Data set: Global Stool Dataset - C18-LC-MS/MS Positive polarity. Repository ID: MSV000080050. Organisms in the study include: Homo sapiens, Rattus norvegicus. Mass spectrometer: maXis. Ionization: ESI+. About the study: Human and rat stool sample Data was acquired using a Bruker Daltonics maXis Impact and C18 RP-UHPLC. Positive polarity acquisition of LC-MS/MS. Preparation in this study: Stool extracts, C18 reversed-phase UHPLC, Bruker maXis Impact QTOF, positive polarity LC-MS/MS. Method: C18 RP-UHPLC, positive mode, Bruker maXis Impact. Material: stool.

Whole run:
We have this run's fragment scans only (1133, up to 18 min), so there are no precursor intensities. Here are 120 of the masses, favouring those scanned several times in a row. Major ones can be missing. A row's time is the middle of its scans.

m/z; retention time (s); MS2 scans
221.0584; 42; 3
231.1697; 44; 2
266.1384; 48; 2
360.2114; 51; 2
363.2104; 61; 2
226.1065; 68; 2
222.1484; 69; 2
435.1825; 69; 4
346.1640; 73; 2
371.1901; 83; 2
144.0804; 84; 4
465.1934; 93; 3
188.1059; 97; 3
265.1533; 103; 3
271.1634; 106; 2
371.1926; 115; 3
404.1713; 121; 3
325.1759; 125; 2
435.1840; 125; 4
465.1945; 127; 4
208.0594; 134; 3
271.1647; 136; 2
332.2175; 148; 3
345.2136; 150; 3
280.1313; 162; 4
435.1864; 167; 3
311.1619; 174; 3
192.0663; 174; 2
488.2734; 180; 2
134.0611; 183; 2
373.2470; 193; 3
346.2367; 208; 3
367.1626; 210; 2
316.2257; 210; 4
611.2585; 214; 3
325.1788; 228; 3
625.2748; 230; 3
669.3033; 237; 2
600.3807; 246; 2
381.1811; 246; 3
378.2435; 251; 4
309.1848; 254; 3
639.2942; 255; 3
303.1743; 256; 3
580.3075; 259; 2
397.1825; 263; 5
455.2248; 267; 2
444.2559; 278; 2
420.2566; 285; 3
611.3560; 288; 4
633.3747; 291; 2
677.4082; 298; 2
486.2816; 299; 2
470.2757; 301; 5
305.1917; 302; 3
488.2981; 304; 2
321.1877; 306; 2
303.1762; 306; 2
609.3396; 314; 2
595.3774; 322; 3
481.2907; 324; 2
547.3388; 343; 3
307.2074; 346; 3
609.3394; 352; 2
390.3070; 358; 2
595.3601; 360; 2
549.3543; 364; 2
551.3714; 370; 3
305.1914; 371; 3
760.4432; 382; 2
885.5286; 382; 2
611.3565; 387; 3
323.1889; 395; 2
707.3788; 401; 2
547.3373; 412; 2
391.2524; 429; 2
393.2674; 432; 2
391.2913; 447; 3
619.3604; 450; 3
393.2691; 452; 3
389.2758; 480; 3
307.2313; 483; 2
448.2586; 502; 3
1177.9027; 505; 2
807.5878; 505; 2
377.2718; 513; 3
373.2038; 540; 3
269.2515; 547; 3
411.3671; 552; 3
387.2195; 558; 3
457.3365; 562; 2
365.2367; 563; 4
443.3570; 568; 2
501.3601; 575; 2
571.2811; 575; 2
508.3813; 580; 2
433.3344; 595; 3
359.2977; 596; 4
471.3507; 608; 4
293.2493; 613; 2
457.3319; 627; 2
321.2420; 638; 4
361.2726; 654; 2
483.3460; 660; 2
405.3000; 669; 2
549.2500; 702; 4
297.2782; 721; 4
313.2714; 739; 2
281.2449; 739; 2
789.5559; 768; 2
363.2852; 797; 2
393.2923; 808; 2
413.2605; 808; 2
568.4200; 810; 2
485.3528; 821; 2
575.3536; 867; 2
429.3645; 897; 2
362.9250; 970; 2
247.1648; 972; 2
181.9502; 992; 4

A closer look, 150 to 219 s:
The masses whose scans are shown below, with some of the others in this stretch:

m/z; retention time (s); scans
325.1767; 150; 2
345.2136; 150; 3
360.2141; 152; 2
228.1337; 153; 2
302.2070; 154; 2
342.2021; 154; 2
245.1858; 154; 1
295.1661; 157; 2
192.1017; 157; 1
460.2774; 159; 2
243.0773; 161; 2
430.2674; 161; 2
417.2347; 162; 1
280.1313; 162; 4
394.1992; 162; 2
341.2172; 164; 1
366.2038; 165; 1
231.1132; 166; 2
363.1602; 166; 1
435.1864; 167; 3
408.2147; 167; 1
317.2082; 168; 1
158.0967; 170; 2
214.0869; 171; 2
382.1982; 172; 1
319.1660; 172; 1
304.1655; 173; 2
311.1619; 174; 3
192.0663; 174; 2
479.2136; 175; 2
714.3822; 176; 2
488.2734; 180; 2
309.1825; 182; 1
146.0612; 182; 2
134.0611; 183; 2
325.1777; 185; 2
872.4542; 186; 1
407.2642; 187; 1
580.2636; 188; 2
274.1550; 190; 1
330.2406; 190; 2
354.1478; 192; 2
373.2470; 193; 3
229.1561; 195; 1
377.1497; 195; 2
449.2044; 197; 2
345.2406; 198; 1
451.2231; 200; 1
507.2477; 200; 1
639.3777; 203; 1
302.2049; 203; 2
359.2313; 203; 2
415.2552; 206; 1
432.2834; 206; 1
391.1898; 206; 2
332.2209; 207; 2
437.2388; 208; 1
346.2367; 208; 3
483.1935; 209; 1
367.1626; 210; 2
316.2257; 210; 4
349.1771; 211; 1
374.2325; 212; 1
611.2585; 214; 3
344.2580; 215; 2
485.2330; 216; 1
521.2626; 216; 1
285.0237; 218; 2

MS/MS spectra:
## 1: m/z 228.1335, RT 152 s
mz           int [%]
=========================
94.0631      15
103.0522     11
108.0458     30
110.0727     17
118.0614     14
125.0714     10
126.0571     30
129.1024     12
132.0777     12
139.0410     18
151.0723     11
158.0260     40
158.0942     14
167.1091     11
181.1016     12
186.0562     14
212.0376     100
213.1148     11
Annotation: Small ions: 125.0714 C6H9N2O+.

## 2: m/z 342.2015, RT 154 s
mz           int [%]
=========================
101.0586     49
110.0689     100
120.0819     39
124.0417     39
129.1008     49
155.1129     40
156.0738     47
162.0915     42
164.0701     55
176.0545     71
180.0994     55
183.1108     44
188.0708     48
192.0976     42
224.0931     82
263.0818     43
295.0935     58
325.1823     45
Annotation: Best ion formula, uncertain: C16H28N3O5+. Another ion of the same compound would help confirm this.
Peak formulas, by exact mass: 101.0586 = C5H9O2+; 129.1008 = C6H13N2O+; 162.0915 = C10H12NO+ (loss of C6H16N2O4); 164.0701 = C9H10NO2+ (loss of C7H18N2O3); 176.0545 = C6H10NO5+ (loss of C10H18N2); 183.1108 = C9H15N2O2+ (loss of C7H13NO3); 188.0708 = C11H10NO2+; 192.0976 = C6H14N3O4+ (loss of C10H14O)

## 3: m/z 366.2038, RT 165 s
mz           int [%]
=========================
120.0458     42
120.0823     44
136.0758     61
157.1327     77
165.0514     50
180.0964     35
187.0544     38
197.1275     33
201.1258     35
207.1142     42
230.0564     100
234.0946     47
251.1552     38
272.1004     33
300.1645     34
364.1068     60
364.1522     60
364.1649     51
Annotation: Best ion formula, uncertain: C18H28N3O5+. This scan alone may not settle the call.

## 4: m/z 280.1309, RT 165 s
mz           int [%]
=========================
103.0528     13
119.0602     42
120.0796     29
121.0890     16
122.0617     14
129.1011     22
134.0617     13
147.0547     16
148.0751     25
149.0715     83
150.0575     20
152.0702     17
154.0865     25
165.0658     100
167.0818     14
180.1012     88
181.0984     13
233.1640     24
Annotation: Best ion formula, uncertain: C13H18N3O4+. This scan alone may not settle the call.
Peak formulas, by exact mass: 103.0528 = C8H7+ (loss of C5H11N3O4); 119.0602 = C7H7N2+ (loss of C6H11NO4); 120.0796 = C8H10N+ (loss of C5H8N2O4); 129.1011 = C6H13N2O+ (loss of C7H5NO3); 147.0547 = C8H7N2O+ (loss of C5H11NO3); 148.0751 = C9H10NO+ (loss of C4H8N2O3); 149.0715 = C8H9N2O+ (loss of C5H9NO3); 152.0702 = C8H10NO2+ (loss of C5H8N2O2); 154.0865 = C8H12NO2+ (loss of C5H6N2O2); 165.0658 = C8H9N2O2+ (loss of C5H9NO2); 167.0818 = C8H11N2O2+ (loss of C5H7NO2); 180.1012 = C10H14NO2+ (loss of C3H4N2O2)
Possible structures for C13H17N3O4 [M+H]+ (probability): Cc1ncc(CO)c(C=NN2CCCC2C(=O)O)c1O (in silico): 0.10; not listed: 0.90

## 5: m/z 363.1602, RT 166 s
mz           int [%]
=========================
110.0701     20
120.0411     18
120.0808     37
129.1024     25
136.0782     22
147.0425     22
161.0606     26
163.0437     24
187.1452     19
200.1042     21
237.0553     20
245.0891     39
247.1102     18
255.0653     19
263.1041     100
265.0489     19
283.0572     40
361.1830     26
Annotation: Small ions: 120.0808 C8H10N+. Possible markers: 120.0808 (phenylalanine immonium).

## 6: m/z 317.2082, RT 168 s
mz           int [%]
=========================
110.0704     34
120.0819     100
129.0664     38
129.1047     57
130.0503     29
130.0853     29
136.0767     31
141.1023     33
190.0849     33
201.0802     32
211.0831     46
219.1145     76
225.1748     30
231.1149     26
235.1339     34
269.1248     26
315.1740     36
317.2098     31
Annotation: Best ion formula, uncertain: C15H29N2O5+. This scan alone may not settle the call.

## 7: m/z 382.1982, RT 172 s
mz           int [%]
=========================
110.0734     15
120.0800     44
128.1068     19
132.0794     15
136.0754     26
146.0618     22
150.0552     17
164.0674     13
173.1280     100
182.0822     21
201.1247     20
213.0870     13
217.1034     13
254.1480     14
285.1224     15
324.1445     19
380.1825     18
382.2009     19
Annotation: Not annotated.

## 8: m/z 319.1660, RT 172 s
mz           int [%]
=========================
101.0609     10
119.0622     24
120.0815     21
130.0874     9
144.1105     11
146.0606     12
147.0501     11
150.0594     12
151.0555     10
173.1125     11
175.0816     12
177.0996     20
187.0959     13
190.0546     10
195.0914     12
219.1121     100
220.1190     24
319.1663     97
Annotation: Small ions: 120.0815 C8H10N+. Possible markers: 120.0815 (phenylalanine immonium).

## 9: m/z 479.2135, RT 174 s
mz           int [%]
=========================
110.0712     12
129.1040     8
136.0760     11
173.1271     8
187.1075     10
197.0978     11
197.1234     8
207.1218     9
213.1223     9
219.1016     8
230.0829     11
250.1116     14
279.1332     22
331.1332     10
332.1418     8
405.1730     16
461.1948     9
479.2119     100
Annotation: Best ion formula, uncertain: C20H32N4NaO8+. Another ion of the same compound would help confirm this.
Peak formulas, by exact mass: 110.0712 = C5H8N3+; 136.0760 = C8H10NO+; 173.1271 = C8H17N2O2+; 197.1234 = C5H17N4O4+; 219.1016 = C13H15O3+; 331.1332 = C13H24NaO8+ (loss of C7H8N4); 479.2119 = C20H32N4NaO8+ (precursor)

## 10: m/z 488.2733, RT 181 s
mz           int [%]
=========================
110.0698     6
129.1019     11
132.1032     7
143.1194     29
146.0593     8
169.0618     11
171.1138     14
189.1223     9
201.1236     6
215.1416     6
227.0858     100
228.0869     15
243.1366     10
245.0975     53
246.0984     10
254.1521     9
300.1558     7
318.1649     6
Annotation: C21H38N5O8+; most likely C21H37N5O8 as [M+H]+. No structure assigned. This scan alone may not settle the call.
Peak formulas, by exact mass: 110.0698 = C5H8N3+; 129.1019 = C6H13N2O+; 146.0593 = C9H8NO+; 171.1138 = C8H15N2O2+; 189.1223 = C8H17N2O3+; 201.1236 = C9H17N2O3+; 215.1416 = C15H19O+; 243.1366 = C16H19O2+; 300.1558 = C13H22N3O5+ (loss of C8H16N2O3); 318.1649 = C13H24N3O6+ (loss of C8H14N2O2)

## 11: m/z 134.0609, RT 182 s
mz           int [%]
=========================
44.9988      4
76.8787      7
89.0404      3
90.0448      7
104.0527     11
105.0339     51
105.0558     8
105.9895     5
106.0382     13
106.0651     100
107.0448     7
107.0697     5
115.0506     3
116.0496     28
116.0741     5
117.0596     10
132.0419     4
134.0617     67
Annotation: Mass differences fit H2O to 116.0496, CO to 106.0651. Tentative formulas, best first: C8H8NO+ 0.93. If C8H8NO+: fragments: 116.0496 C8H6N+, 106.0651 C7H8N+, 105.0339 C7H5O+. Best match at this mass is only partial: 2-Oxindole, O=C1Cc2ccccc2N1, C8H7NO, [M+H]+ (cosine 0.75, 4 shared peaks).

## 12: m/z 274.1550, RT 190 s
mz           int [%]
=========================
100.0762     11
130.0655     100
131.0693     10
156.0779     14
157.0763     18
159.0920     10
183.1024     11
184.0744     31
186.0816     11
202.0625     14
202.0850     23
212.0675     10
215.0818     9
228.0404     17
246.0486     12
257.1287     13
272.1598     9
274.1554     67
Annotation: Mass differences fit NH3 to 257.1287. Tentative formulas, best first: C15H20N3O2+ 0.90. Top candidate: [M+H]+ of C15H19N3O2. If C15H20N3O2+: fragment formulas: 257.1287 C15H17N2O2+, 215.0818 C12H11N2O2+, 202.0850 C12H12NO2+, 159.0920 C10H11N2+, 157.0763 C10H9N2+, 130.0655 C9H8N+, 100.0762 C5H10NO+.

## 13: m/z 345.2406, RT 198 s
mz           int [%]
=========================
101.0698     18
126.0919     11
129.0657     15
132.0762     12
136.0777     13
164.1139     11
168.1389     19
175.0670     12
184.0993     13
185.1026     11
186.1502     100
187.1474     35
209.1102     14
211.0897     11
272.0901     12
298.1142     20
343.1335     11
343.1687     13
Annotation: Best ion formula, uncertain: C17H33N2O5+. This scan alone may not settle the call.

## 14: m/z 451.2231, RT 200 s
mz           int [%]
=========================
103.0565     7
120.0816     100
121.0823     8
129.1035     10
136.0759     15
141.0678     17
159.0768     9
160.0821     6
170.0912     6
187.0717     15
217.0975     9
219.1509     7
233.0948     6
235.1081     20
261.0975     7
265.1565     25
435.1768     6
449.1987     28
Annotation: Small ions: 120.0816 C8H10N+. Possible markers: 120.0816 (phenylalanine immonium).

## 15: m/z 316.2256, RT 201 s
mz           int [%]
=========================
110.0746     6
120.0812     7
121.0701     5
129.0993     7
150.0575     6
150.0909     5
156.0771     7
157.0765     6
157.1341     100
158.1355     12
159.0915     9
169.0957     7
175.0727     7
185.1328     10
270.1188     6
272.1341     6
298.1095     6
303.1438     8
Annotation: Best ion formula, uncertain: C15H30N3O4+. This scan alone may not settle the call.
Peak formulas, by exact mass: 120.0812 = C8H10N+; 150.0909 = C9H12NO+; 156.0771 = C6H10N3O2+ (loss of C9H20O2); 157.0765 = C10H9N2+; 157.1341 = C8H17N2O+ (loss of C7H13NO3); 159.0915 = C10H11N2+; 169.0957 = C8H13N2O2+ (loss of C7H17NO2); 185.1328 = C14H17+
Possible structures for C15H29N3O4 [M+H]+ (probability): Leu-Ala-Leu, CC(C)CC(N)C(=O)NC(C)C(=O)NC(CC(C)C)C(=O)O: 0.13; Ala-Leu-Ile, CCC(C)C(NC(=O)C(CC(C)C)NC(=O)C(C)N)C(=O)O: 0.07; Ala-Ile-Ile, CCC(C)C(NC(=O)C(NC(=O)C(C)N)C(C)CC)C(=O)O: 0.06; Ala-Ile-Leu, CCC(C)C(NC(=O)C(C)N)C(=O)NC(CC(C)C)C(=O)O: 0.05; Ala-Leu-Leu, CC(C)CC(NC(=O)C(CC(C)C)NC(=O)C(C)N)C(=O)O: 0.05; not listed: 0.64

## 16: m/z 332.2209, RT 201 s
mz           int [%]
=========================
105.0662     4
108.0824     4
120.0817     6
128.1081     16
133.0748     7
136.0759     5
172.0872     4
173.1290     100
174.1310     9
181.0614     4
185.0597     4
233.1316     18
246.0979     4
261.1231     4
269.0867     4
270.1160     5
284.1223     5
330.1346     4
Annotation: Best ion formula, uncertain: C20H30NO3+. Some main peaks are unassigned, so the spectrum may be mixed.

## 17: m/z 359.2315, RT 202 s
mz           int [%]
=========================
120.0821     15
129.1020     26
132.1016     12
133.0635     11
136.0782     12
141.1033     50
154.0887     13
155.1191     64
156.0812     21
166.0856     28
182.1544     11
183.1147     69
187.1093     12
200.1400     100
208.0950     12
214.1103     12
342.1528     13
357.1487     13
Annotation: Best ion formula, uncertain: C16H31N4O5+. This scan alone may not settle the call.

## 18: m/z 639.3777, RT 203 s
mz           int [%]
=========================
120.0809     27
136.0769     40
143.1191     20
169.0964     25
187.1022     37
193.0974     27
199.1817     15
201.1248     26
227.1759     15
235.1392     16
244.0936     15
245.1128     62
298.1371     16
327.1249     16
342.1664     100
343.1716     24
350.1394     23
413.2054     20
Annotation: Small ions: 120.0809 C8H10N+. Possible markers: 120.0809 (phenylalanine immonium).

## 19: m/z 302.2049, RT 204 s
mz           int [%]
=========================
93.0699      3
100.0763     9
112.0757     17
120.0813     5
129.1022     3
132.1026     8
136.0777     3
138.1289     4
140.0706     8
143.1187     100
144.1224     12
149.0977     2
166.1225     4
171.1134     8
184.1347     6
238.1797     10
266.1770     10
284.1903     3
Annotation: Small ions: 132.1026 C6H14NO2+, 100.0763 C5H10NO+.

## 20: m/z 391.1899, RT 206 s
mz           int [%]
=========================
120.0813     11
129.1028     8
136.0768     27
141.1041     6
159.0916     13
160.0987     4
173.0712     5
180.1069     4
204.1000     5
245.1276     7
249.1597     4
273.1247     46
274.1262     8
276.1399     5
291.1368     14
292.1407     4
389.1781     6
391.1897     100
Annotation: Small ions: 129.1028 C6H13N2O+, 120.0813 C8H10N+. Possible markers: 120.0813 (phenylalanine immonium).

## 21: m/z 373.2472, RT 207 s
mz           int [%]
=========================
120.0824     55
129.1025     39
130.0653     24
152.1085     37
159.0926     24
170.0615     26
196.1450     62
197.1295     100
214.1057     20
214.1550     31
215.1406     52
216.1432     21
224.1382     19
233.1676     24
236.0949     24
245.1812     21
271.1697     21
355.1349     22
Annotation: Best ion formula, uncertain: C17H33N4O5+. This scan alone may not settle the call.

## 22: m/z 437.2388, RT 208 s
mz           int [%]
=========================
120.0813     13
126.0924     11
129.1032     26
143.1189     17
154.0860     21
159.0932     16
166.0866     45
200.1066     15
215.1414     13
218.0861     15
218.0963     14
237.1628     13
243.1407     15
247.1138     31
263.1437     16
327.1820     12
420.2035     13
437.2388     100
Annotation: Small ions: 143.1189 C7H15N2O+, 129.1032 C6H13N2O+, 120.0813 C8H10N+. Possible markers: 120.0813 (phenylalanine immonium).

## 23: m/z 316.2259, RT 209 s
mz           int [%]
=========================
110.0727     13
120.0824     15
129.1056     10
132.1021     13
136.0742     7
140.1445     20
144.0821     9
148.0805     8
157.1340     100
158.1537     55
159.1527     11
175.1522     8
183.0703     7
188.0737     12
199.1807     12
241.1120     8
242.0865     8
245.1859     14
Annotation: Best ion formula, uncertain: C20H30NO2+. This scan alone may not settle the call. Some main peaks are unassigned, so the spectrum may be mixed.

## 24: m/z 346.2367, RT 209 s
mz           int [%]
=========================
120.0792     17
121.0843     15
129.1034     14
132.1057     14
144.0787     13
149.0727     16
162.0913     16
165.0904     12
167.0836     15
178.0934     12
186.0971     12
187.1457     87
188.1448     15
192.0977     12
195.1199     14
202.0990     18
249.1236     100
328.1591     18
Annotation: Best ion formula, uncertain: C21H32NO3+. Some main peaks are unassigned, so the spectrum may be mixed.

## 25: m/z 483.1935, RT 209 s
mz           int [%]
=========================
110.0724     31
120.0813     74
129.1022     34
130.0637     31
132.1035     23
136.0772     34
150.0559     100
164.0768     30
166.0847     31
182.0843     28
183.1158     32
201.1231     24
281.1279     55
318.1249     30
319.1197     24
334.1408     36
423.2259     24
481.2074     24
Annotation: Small ions: 120.0813 C8H10N+. Possible markers: 120.0813 (phenylalanine immonium).

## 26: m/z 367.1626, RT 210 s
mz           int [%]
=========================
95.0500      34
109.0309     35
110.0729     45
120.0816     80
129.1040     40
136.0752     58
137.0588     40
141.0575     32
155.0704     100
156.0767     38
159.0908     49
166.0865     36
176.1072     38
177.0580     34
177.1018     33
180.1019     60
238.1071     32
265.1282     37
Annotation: Best ion formula, uncertain: C16H28KN2O5+. Another ion of the same compound would help confirm this.
Peak formulas, by exact mass: 95.0500 = C6H7O+; 120.0816 = C8H10N+; 136.0752 = C8H10NO+; 137.0588 = C8H9O2+; 155.0704 = C8H11O3+; 159.0908 = C10H11N2+; 166.0865 = C9H12NO2+; 176.1072 = C11H14NO+; 177.1018 = C10H13N2O+; 180.1019 = C10H14NO2+ (loss of C6H14KNO3); 238.1071 = C12H16NO4+

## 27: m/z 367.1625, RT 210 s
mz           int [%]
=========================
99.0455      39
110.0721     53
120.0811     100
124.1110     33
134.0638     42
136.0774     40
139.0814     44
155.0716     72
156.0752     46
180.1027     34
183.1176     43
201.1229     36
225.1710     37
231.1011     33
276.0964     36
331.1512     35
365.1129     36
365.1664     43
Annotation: Best ion formula, uncertain: C16H28KN2O5+. Another ion of the same compound would help confirm this.
Peak formulas, by exact mass: 120.0811 = C8H10N+; 124.1110 = C8H14N+; 180.1027 = C10H14NO2+ (loss of C6H14KNO3); 183.1176 = C14H15+; 201.1229 = C9H17N2O3+ (loss of C7H11KO2); 231.1011 = C14H15O3+

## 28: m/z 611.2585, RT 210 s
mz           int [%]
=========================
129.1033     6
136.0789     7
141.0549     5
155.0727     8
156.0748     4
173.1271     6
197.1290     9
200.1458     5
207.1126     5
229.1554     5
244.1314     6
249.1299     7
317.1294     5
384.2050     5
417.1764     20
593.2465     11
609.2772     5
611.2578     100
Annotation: Mass differences fit H2O to 593.2465. Small ions: 129.1033 C6H13N2O+.

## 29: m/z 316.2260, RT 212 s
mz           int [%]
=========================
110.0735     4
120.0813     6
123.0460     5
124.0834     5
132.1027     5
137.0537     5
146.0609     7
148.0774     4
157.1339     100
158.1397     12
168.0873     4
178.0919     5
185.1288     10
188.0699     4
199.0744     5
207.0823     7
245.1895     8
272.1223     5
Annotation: Best ion formula, uncertain: C20H30NO2+. This scan alone may not settle the call. Some main peaks are unassigned, so the spectrum may be mixed.

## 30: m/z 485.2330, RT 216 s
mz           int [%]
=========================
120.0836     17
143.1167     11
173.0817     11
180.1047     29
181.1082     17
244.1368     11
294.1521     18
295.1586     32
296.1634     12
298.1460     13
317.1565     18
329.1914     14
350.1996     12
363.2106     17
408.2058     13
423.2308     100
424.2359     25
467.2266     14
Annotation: Not annotated.

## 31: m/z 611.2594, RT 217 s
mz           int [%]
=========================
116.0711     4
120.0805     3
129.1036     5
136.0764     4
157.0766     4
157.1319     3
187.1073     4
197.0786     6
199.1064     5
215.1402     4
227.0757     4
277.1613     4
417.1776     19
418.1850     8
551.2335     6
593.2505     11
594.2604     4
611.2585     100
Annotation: Mass differences fit H2O to 593.2505. Small ions: 136.0764 C8H10NO+, 120.0805 C8H10N+, 116.0711 C5H10NO2+. Possible markers: 136.0764 (tyrosine immonium).

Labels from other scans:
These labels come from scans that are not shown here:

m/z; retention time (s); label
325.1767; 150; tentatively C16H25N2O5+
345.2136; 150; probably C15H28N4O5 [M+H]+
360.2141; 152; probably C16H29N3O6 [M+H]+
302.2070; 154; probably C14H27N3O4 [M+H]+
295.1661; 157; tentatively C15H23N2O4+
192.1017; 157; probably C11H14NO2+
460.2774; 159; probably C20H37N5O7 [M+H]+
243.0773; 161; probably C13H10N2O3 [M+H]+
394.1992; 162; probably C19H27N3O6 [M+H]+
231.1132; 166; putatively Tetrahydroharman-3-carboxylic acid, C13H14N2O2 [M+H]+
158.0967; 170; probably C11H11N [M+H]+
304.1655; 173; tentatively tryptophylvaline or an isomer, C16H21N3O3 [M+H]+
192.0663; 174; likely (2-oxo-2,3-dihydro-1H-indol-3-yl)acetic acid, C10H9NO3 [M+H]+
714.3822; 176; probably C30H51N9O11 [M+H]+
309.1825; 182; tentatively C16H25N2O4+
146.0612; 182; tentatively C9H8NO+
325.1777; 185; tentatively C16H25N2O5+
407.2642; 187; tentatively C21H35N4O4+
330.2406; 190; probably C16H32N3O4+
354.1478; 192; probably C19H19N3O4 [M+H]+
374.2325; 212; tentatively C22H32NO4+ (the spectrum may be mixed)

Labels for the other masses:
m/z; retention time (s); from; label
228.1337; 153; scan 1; unknown
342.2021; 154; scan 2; tentatively C16H28N3O5+
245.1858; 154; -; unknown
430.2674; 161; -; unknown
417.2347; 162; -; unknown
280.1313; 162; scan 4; tentatively C13H18N3O4+
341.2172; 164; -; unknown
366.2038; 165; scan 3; tentatively C18H28N3O5+
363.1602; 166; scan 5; unknown
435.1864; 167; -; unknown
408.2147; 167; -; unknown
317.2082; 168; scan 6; tentatively C15H29N2O5+
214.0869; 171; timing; probably [M+H-NH3]+ of the molecule that gives 231.1132 (putatively Tetrahydroharman-3-carboxylic acid)
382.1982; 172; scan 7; unknown
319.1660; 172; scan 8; unknown
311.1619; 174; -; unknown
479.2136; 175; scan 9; tentatively C20H32N4NaO8+
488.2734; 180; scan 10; probably C21H37N5O8 [M+H]+
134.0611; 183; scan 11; unknown
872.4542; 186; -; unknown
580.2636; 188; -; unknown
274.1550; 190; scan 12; unknown
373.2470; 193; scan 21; tentatively C17H33N4O5+
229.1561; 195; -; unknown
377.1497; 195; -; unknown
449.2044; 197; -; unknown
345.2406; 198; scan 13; tentatively C17H33N2O5+
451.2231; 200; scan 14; unknown
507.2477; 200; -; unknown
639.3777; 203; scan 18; unknown
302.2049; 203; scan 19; unknown
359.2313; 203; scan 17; tentatively C16H31N4O5+
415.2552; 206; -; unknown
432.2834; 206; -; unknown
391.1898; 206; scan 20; unknown
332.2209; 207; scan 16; tentatively C20H30NO3+ (the spectrum may be mixed)
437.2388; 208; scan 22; unknown
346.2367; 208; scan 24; tentatively C21H32NO3+ (the spectrum may be mixed)
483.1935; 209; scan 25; unknown
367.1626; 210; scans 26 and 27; tentatively C16H28KN2O5+
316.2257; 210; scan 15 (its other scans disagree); tentatively C15H30N3O4+
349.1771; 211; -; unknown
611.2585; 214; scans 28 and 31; unknown
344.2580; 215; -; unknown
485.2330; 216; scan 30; unknown
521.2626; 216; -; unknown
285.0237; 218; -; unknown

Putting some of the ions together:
- At 166 s, 2 masses probably come from one molecule, putatively Tetrahydroharman-3-carboxylic acid (C13H14N2O2): 231.1132 [M+H]+ and 214.0869 [M+H-NH3]+.